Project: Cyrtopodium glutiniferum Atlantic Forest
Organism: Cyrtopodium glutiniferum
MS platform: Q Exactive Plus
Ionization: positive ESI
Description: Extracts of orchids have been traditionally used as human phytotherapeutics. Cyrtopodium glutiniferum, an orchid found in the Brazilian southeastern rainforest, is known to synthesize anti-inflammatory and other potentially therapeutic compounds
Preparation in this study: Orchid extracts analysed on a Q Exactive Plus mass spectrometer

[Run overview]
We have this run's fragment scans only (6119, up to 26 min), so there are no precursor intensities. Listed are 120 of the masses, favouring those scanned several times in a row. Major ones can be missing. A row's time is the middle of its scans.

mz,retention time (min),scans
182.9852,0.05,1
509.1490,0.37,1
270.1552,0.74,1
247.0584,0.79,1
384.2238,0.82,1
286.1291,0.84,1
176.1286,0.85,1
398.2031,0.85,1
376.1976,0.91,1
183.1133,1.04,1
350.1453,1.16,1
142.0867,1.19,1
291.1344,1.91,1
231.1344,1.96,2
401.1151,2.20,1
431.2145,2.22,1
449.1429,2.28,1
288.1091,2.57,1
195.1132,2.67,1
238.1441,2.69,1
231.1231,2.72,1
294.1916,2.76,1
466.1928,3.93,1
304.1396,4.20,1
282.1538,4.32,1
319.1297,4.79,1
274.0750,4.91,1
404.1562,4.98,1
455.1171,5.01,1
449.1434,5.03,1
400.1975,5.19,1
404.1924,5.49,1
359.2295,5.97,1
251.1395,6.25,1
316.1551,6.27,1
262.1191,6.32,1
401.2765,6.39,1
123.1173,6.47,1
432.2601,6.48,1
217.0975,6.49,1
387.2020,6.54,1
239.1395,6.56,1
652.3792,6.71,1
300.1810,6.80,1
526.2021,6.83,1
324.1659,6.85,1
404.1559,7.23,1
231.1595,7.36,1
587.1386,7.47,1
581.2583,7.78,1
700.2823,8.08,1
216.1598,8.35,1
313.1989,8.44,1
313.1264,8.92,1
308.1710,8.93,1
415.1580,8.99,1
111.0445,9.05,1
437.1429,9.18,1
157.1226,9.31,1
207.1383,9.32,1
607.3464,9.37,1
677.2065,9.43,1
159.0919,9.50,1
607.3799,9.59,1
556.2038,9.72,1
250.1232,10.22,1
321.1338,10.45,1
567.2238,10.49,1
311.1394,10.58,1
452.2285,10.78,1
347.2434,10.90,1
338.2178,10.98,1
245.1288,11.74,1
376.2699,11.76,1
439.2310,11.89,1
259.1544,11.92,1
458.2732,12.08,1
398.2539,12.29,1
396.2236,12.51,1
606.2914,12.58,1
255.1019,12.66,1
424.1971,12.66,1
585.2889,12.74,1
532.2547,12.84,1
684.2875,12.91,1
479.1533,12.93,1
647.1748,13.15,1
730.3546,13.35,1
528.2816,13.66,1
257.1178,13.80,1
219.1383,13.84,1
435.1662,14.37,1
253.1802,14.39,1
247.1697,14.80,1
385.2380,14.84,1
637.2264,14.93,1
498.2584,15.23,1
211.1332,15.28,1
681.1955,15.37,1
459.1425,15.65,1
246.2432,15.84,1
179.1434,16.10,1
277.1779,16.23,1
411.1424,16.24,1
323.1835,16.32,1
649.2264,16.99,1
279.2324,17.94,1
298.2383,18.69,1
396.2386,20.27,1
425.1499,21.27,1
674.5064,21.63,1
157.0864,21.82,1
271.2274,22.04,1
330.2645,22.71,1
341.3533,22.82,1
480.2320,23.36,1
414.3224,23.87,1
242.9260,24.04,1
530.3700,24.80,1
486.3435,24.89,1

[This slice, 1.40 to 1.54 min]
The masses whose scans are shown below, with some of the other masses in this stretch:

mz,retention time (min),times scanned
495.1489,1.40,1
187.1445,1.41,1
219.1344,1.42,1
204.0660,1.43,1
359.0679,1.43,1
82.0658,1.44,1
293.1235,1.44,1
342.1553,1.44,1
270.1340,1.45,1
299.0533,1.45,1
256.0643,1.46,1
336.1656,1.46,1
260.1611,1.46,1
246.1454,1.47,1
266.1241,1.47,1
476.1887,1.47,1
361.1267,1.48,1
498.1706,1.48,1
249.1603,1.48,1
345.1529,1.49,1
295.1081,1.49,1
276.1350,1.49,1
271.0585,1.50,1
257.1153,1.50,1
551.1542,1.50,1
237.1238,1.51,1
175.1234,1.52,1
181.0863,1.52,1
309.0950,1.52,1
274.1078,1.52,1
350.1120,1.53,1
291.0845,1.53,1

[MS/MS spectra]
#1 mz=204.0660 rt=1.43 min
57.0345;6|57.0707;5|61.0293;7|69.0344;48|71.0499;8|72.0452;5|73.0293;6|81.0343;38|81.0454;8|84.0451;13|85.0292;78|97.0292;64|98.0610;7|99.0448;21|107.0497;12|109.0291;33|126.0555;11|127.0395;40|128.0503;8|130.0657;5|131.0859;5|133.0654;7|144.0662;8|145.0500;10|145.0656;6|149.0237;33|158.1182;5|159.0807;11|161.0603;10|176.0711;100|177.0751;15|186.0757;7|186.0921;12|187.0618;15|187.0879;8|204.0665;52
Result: Losses from the precursor: CO to 176.0711, HNCO to 161.0603. Tentative formulas, best first: C11H10NO3+ 0.90. Under C11H10NO3+: assigned product ions: 176.0711 C10H10NO2+, 161.0603 C10H9O2+, 149.0237 C8H5O3+, 145.0656 C10H9O+, 133.0654 C9H9O+, 130.0657 C9H8N+, 128.0503 C9H6N+, 127.0395 C6H7O3+, 109.0291 C6H5O2+, 107.0497 C7H7O+, 99.0448 C5H7O2+, 97.0292 C5H5O2+, 85.0292 C4H5O2+, 84.0451 C4H6NO+, 81.0343 C5H5O+, 73.0293 C3H5O2+, 72.0452 C3H6NO+, 69.0344 C4H5O+, 61.0293 C2H5O2+, 57.0345 C3H5O+. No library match.

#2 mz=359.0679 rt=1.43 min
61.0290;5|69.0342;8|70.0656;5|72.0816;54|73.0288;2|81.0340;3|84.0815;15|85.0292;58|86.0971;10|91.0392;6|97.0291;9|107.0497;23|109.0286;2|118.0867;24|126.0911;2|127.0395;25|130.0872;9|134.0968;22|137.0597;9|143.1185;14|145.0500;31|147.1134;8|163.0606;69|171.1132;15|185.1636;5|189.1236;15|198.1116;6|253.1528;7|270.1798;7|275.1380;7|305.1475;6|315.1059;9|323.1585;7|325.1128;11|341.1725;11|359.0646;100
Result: Low-mass fragments fit 147.1134 C6H15N2O2+, 143.1185 C7H15N2O+, 134.0968 C9H12N+, 130.0872 C6H12NO2+, 127.0395 C6H7O3+, 118.0867 C5H12NO2+, 107.0497 C7H7O+, 97.0291 C5H5O2+, 91.0392 C3H7O3+, 86.0971 C5H12N+, 85.0292 C4H5O2+, 84.0815 C5H10N+, 72.0816 C4H10N+, 70.0656 C4H8N+, 69.0342 C4H5O+, 61.0290 C2H5O2+. Commonly read as 86.0971 (leucine or isoleucine immonium), 84.0815 (lysine or pipecolate immonium), though other structures fit. No confident formula. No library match.

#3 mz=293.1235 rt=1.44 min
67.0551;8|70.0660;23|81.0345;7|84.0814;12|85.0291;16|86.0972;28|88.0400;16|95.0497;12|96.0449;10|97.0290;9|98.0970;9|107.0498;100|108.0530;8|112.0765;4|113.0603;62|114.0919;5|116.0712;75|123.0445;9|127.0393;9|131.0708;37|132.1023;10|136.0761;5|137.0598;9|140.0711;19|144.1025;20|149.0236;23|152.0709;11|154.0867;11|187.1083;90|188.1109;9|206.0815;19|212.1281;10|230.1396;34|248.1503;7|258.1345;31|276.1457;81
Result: Losses from the precursor: C6H10O5 to 131.0708, C6H12O6 to 113.0603. Low-mass fragments fit 154.0867 C8H12NO2+, 144.1025 C7H14NO2+, 140.0711 C7H10NO2+, 132.1023 C6H14NO2+, 131.0708 C6H11O3+, 127.0393 C6H7O3+, 116.0712 C5H10NO2+, 113.0603 C6H9O2+, 98.0970 C6H12N+, 97.0290 C5H5O2+, 96.0449 C5H6NO+, 95.0497 C6H7O+, 88.0400 C3H6NO2+, 86.0972 C5H12N+, 85.0291 C4H5O2+, 84.0814 C5H10N+, 70.0660 C4H8N+, 67.0551 C5H7+. Commonly read as 86.0972 (leucine or isoleucine immonium), 70.0660 (proline immonium), though other structures fit. No confident formula. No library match.

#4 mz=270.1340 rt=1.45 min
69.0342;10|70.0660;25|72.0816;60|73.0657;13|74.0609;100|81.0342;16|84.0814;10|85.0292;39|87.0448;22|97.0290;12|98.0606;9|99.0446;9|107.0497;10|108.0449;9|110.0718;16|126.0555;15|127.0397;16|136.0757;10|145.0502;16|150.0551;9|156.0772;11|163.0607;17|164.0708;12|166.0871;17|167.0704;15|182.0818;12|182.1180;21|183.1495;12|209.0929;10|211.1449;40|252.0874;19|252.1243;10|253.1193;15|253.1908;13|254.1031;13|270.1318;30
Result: C13H20NO5+; most likely C13H19NO5 as [M+H]+. No structure assigned. Confidence 0.71.
Fragment ions: 254.1031 C12H16NO5+; 252.1243 C13H18NO4+; 182.1180 C10H16NO2+; 182.0818 C9H12NO3+; 167.0704 C9H11O3+; 166.0871 C9H12NO2+; 164.0708 C9H10NO2+; 163.0607 C6H11O5+; 150.0551 C8H8NO2+; 145.0502 C6H9O4+; 136.0757 C8H10NO+; 127.0397 C6H7O3+; 126.0555 C6H8NO2+; 108.0449 C6H6NO+; 107.0497 C7H7O+; 99.0446 C5H7O2+; 98.0606 C5H8NO+; 97.0290 C5H5O2+; 87.0448 C4H7O2+; 85.0292 C4H5O2+; 84.0814 C5H10N+; 81.0342 C5H5O+; 74.0609 C3H8NO+; 73.0657 C4H9O+; 72.0816 C4H10N+; 70.0660 C4H8N+; 69.0342 C4H5O+

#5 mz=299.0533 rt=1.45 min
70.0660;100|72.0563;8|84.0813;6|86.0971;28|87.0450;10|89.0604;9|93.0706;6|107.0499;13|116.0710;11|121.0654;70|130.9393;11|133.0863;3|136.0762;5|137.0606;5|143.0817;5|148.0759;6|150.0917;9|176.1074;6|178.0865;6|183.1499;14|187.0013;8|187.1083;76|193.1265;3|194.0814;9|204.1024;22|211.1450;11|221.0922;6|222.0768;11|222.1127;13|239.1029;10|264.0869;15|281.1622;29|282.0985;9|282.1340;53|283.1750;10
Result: Low-mass fragments fit 121.0654 C8H9O+, 116.0710 C5H10NO2+, 107.0499 C7H7O+, 93.0706 C7H9+, 89.0604 C4H9O2+, 87.0450 C4H7O2+, 86.0971 C5H12N+, 84.0813 C5H10N+, 72.0563 C2H6N3+, 70.0660 C4H8N+. Commonly read as 86.0971 (leucine or isoleucine immonium), 70.0660 (proline immonium), though other structures fit. No confident formula. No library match.

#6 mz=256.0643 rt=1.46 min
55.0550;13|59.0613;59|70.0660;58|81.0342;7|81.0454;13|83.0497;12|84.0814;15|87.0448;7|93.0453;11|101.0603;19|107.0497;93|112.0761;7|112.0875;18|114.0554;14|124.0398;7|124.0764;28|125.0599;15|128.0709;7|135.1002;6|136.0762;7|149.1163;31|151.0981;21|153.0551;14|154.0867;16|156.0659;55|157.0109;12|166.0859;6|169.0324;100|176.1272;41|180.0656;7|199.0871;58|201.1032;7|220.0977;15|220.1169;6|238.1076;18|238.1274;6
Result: Best ion formula, uncertain: C11H14NO4S+. A better scan would help confirm this. Confidence 0.78.
Fragment ions: 180.0656 C9H10NO3+; 169.0324 C8H9O2S+; 156.0659 C7H10NO3+; 154.0867 C8H12NO2+; 153.0551 C8H9O3+; 136.0762 C8H10NO+; 128.0709 C6H10NO2+; 125.0599 C7H9O2+; 124.0764 C7H10NO+; 124.0398 C6H6NO2+; 114.0554 C5H8NO2+; 112.0761 C6H10NO+; 107.0497 C7H7O+; 101.0603 C5H9O2+; 87.0448 C4H7O2+; 84.0814 C5H10N+; 83.0497 C5H7O+; 81.0342 C5H5O+; 70.0660 C4H8N+; 55.0550 C4H7+

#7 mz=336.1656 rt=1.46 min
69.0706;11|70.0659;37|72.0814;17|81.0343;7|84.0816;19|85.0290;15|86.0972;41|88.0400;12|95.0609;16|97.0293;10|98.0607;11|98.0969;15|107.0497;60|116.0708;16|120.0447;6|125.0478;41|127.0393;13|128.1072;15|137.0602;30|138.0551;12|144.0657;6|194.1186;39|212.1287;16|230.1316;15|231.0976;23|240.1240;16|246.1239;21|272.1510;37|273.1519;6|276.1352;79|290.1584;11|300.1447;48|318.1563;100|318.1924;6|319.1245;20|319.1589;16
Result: Losses from the precursor: H2O to 318.1563, 2 H2O to 300.1447, CH2O2 + H2O to 272.1510. Low-mass fragments fit 128.1072 C7H14NO+, 127.0393 C6H7O3+, 120.0447 C7H6NO+, 116.0708 C5H10NO2+, 107.0497 C7H7O+, 98.0969 C6H12N+, 98.0607 C5H8NO+, 97.0293 C5H5O2+, 95.0609 C5H7N2+, 88.0400 C3H6NO2+, 86.0972 C5H12N+, 85.0290 C4H5O2+, 84.0816 C5H10N+, 81.0343 C5H5O+, 72.0814 C4H10N+, 70.0659 C4H8N+, 69.0706 C5H9+. Commonly read as 86.0972 (leucine or isoleucine immonium), 84.0816 (lysine or pipecolate immonium), 70.0659 (proline immonium), though other structures fit. No confident formula. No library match.

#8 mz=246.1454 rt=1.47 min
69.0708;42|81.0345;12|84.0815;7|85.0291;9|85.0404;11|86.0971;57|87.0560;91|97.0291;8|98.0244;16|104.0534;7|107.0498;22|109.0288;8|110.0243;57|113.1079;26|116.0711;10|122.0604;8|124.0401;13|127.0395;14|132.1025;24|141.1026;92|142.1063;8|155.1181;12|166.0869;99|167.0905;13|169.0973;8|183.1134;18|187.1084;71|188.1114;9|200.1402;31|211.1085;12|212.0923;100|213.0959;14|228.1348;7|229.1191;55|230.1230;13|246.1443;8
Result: Composition C10H20N3O4+; not identified further. Confidence 1.00.
Fragment ions: 246.1443 precursor; 229.1191 C10H17N2O4+; 228.1348 C10H18N3O3+; 211.1085 C10H15N2O3+; 200.1402 C9H18N3O2+; 187.1084 C8H15N2O3+; 183.1134 C9H15N2O2+; 169.0973 C8H13N2O2+; 166.0869 C9H12NO2+; 155.1181 C8H15N2O+; 141.1026 C7H13N2O+; 132.1025 C6H14NO2+; 127.0395 C6H7O3+; 124.0401 C6H6NO2+; 122.0604 C7H8NO+; 116.0711 C5H10NO2+; 113.1079 C6H13N2+; 110.0243 C5H4NO2+; 109.0288 C6H5O2+; 107.0498 C7H7O+; 98.0244 C4H4NO2+; 97.0291 C5H5O2+; 87.0560 C3H7N2O+; 86.0971 C5H12N+; 85.0404 C3H5N2O+; 85.0291 C4H5O2+; 84.0815 C5H10N+; 81.0345 C5H5O+; 69.0708 C5H9+

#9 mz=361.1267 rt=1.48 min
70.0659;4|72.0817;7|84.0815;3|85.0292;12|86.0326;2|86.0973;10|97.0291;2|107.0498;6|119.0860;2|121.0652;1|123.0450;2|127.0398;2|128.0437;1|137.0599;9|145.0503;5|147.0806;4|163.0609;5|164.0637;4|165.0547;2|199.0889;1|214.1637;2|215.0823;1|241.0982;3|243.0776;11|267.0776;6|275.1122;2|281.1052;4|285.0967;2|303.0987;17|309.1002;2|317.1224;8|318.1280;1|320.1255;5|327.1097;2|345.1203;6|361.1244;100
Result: Low-mass fragments fit 163.0609 C6H11O5+, 145.0503 C6H9O4+, 127.0398 C6H7O3+, 123.0450 C7H7O2+, 121.0652 C8H9O+, 119.0860 C9H11+, 107.0498 C7H7O+, 97.0291 C5H5O2+, 86.0973 C5H12N+, 85.0292 C4H5O2+, 84.0815 C5H10N+, 70.0659 C4H8N+. Commonly read as 163.0609 (hexose oxonium), 86.0973 (leucine or isoleucine immonium), 84.0815 (lysine or pipecolate immonium), though other structures fit. No confident formula. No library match.

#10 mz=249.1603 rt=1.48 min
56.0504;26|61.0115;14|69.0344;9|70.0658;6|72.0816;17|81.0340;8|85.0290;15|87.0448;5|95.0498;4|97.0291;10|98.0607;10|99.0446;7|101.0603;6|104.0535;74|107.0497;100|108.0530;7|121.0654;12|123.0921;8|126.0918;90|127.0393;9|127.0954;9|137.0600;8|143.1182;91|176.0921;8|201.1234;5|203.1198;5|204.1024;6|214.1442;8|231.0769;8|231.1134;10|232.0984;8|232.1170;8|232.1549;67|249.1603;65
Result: C14H21N2O2+; most likely C14H20N2O2 as [M+H]+. No structure assigned. Confidence 0.83.
Fragment ions: 249.1603 precursor; 204.1024 C12H14NO2+; 203.1198 C12H15N2O+; 143.1182 C7H15N2O+; 137.0600 C8H9O2+; 126.0918 C7H12NO+; 123.0921 C7H11N2+; 121.0654 C8H9O+; 107.0497 C7H7O+; 101.0603 C5H9O2+; 99.0446 C5H7O2+; 98.0607 C5H8NO+; 97.0291 C5H5O2+; 95.0498 C6H7O+; 87.0448 C4H7O2+; 85.0290 C4H5O2+; 81.0340 C5H5O+; 72.0816 C4H10N+; 70.0658 C4H8N+; 69.0344 C4H5O+; 56.0504 C3H6N+

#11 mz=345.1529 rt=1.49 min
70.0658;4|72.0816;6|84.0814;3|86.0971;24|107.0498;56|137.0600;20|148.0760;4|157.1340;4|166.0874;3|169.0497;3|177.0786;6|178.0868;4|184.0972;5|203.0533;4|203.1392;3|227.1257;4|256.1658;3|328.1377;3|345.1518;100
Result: Low-mass fragments fit 157.1340 C8H17N2O+, 148.0760 C9H10NO+, 107.0498 C7H7O+, 86.0971 C5H12N+, 84.0814 C5H10N+, 72.0816 C4H10N+, 70.0658 C4H8N+. Commonly read as 86.0971 (leucine or isoleucine immonium), though other structures fit. No confident formula. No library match.

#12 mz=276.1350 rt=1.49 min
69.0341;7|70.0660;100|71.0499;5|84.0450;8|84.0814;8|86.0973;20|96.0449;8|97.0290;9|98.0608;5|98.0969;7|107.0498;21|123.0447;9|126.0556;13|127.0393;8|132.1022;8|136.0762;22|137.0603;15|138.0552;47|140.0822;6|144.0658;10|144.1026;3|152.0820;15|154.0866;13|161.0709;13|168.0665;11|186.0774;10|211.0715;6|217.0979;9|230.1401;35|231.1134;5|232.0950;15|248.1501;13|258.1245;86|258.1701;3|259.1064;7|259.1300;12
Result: Losses from the precursor: H2O to 258.1245. Low-mass fragments fit 168.0665 C8H10NO3+, 154.0866 C8H12NO2+, 140.0822 C6H10N3O+, 136.0762 C8H10NO+, 132.1022 C6H14NO2+, 127.0393 C6H7O3+, 126.0556 C6H8NO2+, 123.0447 C7H7O2+, 107.0498 C7H7O+, 98.0969 C6H12N+, 98.0608 C5H8NO+, 97.0290 C5H5O2+, 96.0449 C5H6NO+, 86.0973 C5H12N+, 84.0814 C5H10N+, 84.0450 C4H6NO+, 71.0499 C4H7O+, 70.0660 C4H8N+, 69.0341 C4H5O+. Commonly read as 136.0762 (tyrosine immonium), 86.0973 (leucine or isoleucine immonium), 70.0660 (proline immonium), though other structures fit. No confident formula. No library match.

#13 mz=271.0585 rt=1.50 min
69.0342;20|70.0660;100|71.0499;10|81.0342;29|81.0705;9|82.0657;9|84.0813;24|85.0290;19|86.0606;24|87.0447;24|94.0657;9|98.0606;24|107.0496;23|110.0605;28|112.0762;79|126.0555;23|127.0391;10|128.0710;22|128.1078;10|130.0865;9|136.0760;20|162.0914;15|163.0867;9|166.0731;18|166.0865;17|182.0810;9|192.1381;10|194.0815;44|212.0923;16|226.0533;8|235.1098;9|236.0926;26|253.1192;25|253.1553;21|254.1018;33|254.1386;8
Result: Low-mass fragments fit 136.0760 C8H10NO+, 128.0710 C6H10NO2+, 126.0555 C6H8NO2+, 112.0762 C6H10NO+, 110.0605 C6H8NO+, 107.0496 C7H7O+, 98.0606 C5H8NO+, 94.0657 C6H8N+, 87.0447 C4H7O2+, 86.0606 C4H8NO+, 85.0290 C4H5O2+, 84.0813 C5H10N+, 82.0657 C5H8N+, 81.0705 C6H9+, 81.0342 C5H5O+, 71.0499 C4H7O+, 70.0660 C4H8N+, 69.0342 C4H5O+. Commonly read as 136.0760 (tyrosine immonium), 84.0813 (lysine or pipecolate immonium), 70.0660 (proline immonium), though other structures fit. No confident formula. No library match.

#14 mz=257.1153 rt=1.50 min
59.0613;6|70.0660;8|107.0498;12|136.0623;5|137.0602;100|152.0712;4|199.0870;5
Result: Low-mass fragments fit 107.0498 C7H7O+, 70.0660 C4H8N+. Tentative formulas, best first: C9H22O6P+ 0.29. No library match.

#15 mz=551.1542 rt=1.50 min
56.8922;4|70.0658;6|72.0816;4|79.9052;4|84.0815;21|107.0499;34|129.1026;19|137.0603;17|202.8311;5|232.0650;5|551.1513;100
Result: Low-mass fragments fit 129.1026 C6H13N2O+, 107.0499 C7H7O+, 84.0815 C5H10N+, 72.0816 C4H10N+, 70.0658 C4H8N+. Commonly read as 84.0815 (lysine or pipecolate immonium), 70.0658 (proline immonium), though other structures fit. No confident formula. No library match.

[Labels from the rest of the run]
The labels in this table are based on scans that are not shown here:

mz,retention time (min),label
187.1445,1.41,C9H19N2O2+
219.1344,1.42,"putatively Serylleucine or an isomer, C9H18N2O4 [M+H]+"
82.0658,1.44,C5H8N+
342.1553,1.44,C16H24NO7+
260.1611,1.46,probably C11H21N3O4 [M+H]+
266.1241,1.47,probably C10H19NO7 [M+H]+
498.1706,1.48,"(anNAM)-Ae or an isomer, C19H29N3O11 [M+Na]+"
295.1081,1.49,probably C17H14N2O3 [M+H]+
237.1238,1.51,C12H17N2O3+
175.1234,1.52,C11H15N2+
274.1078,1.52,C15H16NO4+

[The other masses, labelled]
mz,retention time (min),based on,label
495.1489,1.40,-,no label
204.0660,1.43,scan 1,no label
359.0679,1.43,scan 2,no label
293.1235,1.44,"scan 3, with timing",probably [M+2Na-H]+ of the molecule that gives 249.1603 (C14H20N2O2)
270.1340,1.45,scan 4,probably C13H19NO5 [M+H]+
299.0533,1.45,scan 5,no label
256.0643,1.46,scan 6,tentatively C11H14NO4S+
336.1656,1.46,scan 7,no label
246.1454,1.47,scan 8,C10H20N3O4+
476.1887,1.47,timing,probably [M+H]+ of the molecule that gives 498.1706 ((anNAM)-Ae or an isomer)
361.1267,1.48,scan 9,no label
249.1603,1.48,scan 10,probably C14H20N2O2 [M+H]+
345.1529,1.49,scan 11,no label
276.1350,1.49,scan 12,no label
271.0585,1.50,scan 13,no label
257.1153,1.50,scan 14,no label
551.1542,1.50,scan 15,no label
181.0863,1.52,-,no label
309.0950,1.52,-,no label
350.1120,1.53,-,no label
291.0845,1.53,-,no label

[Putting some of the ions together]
- At 1.48 min, 2 masses probably come from one molecule, (anNAM)-Ae or an isomer (C19H29N3O11): 498.1706 [M+Na]+ and 476.1887 [M+H]+.
- At 1.48 min, 2 masses probably come from one molecule, C14H20N2O2: 249.1603 [M+H]+ and 293.1235 [M+2Na-H]+.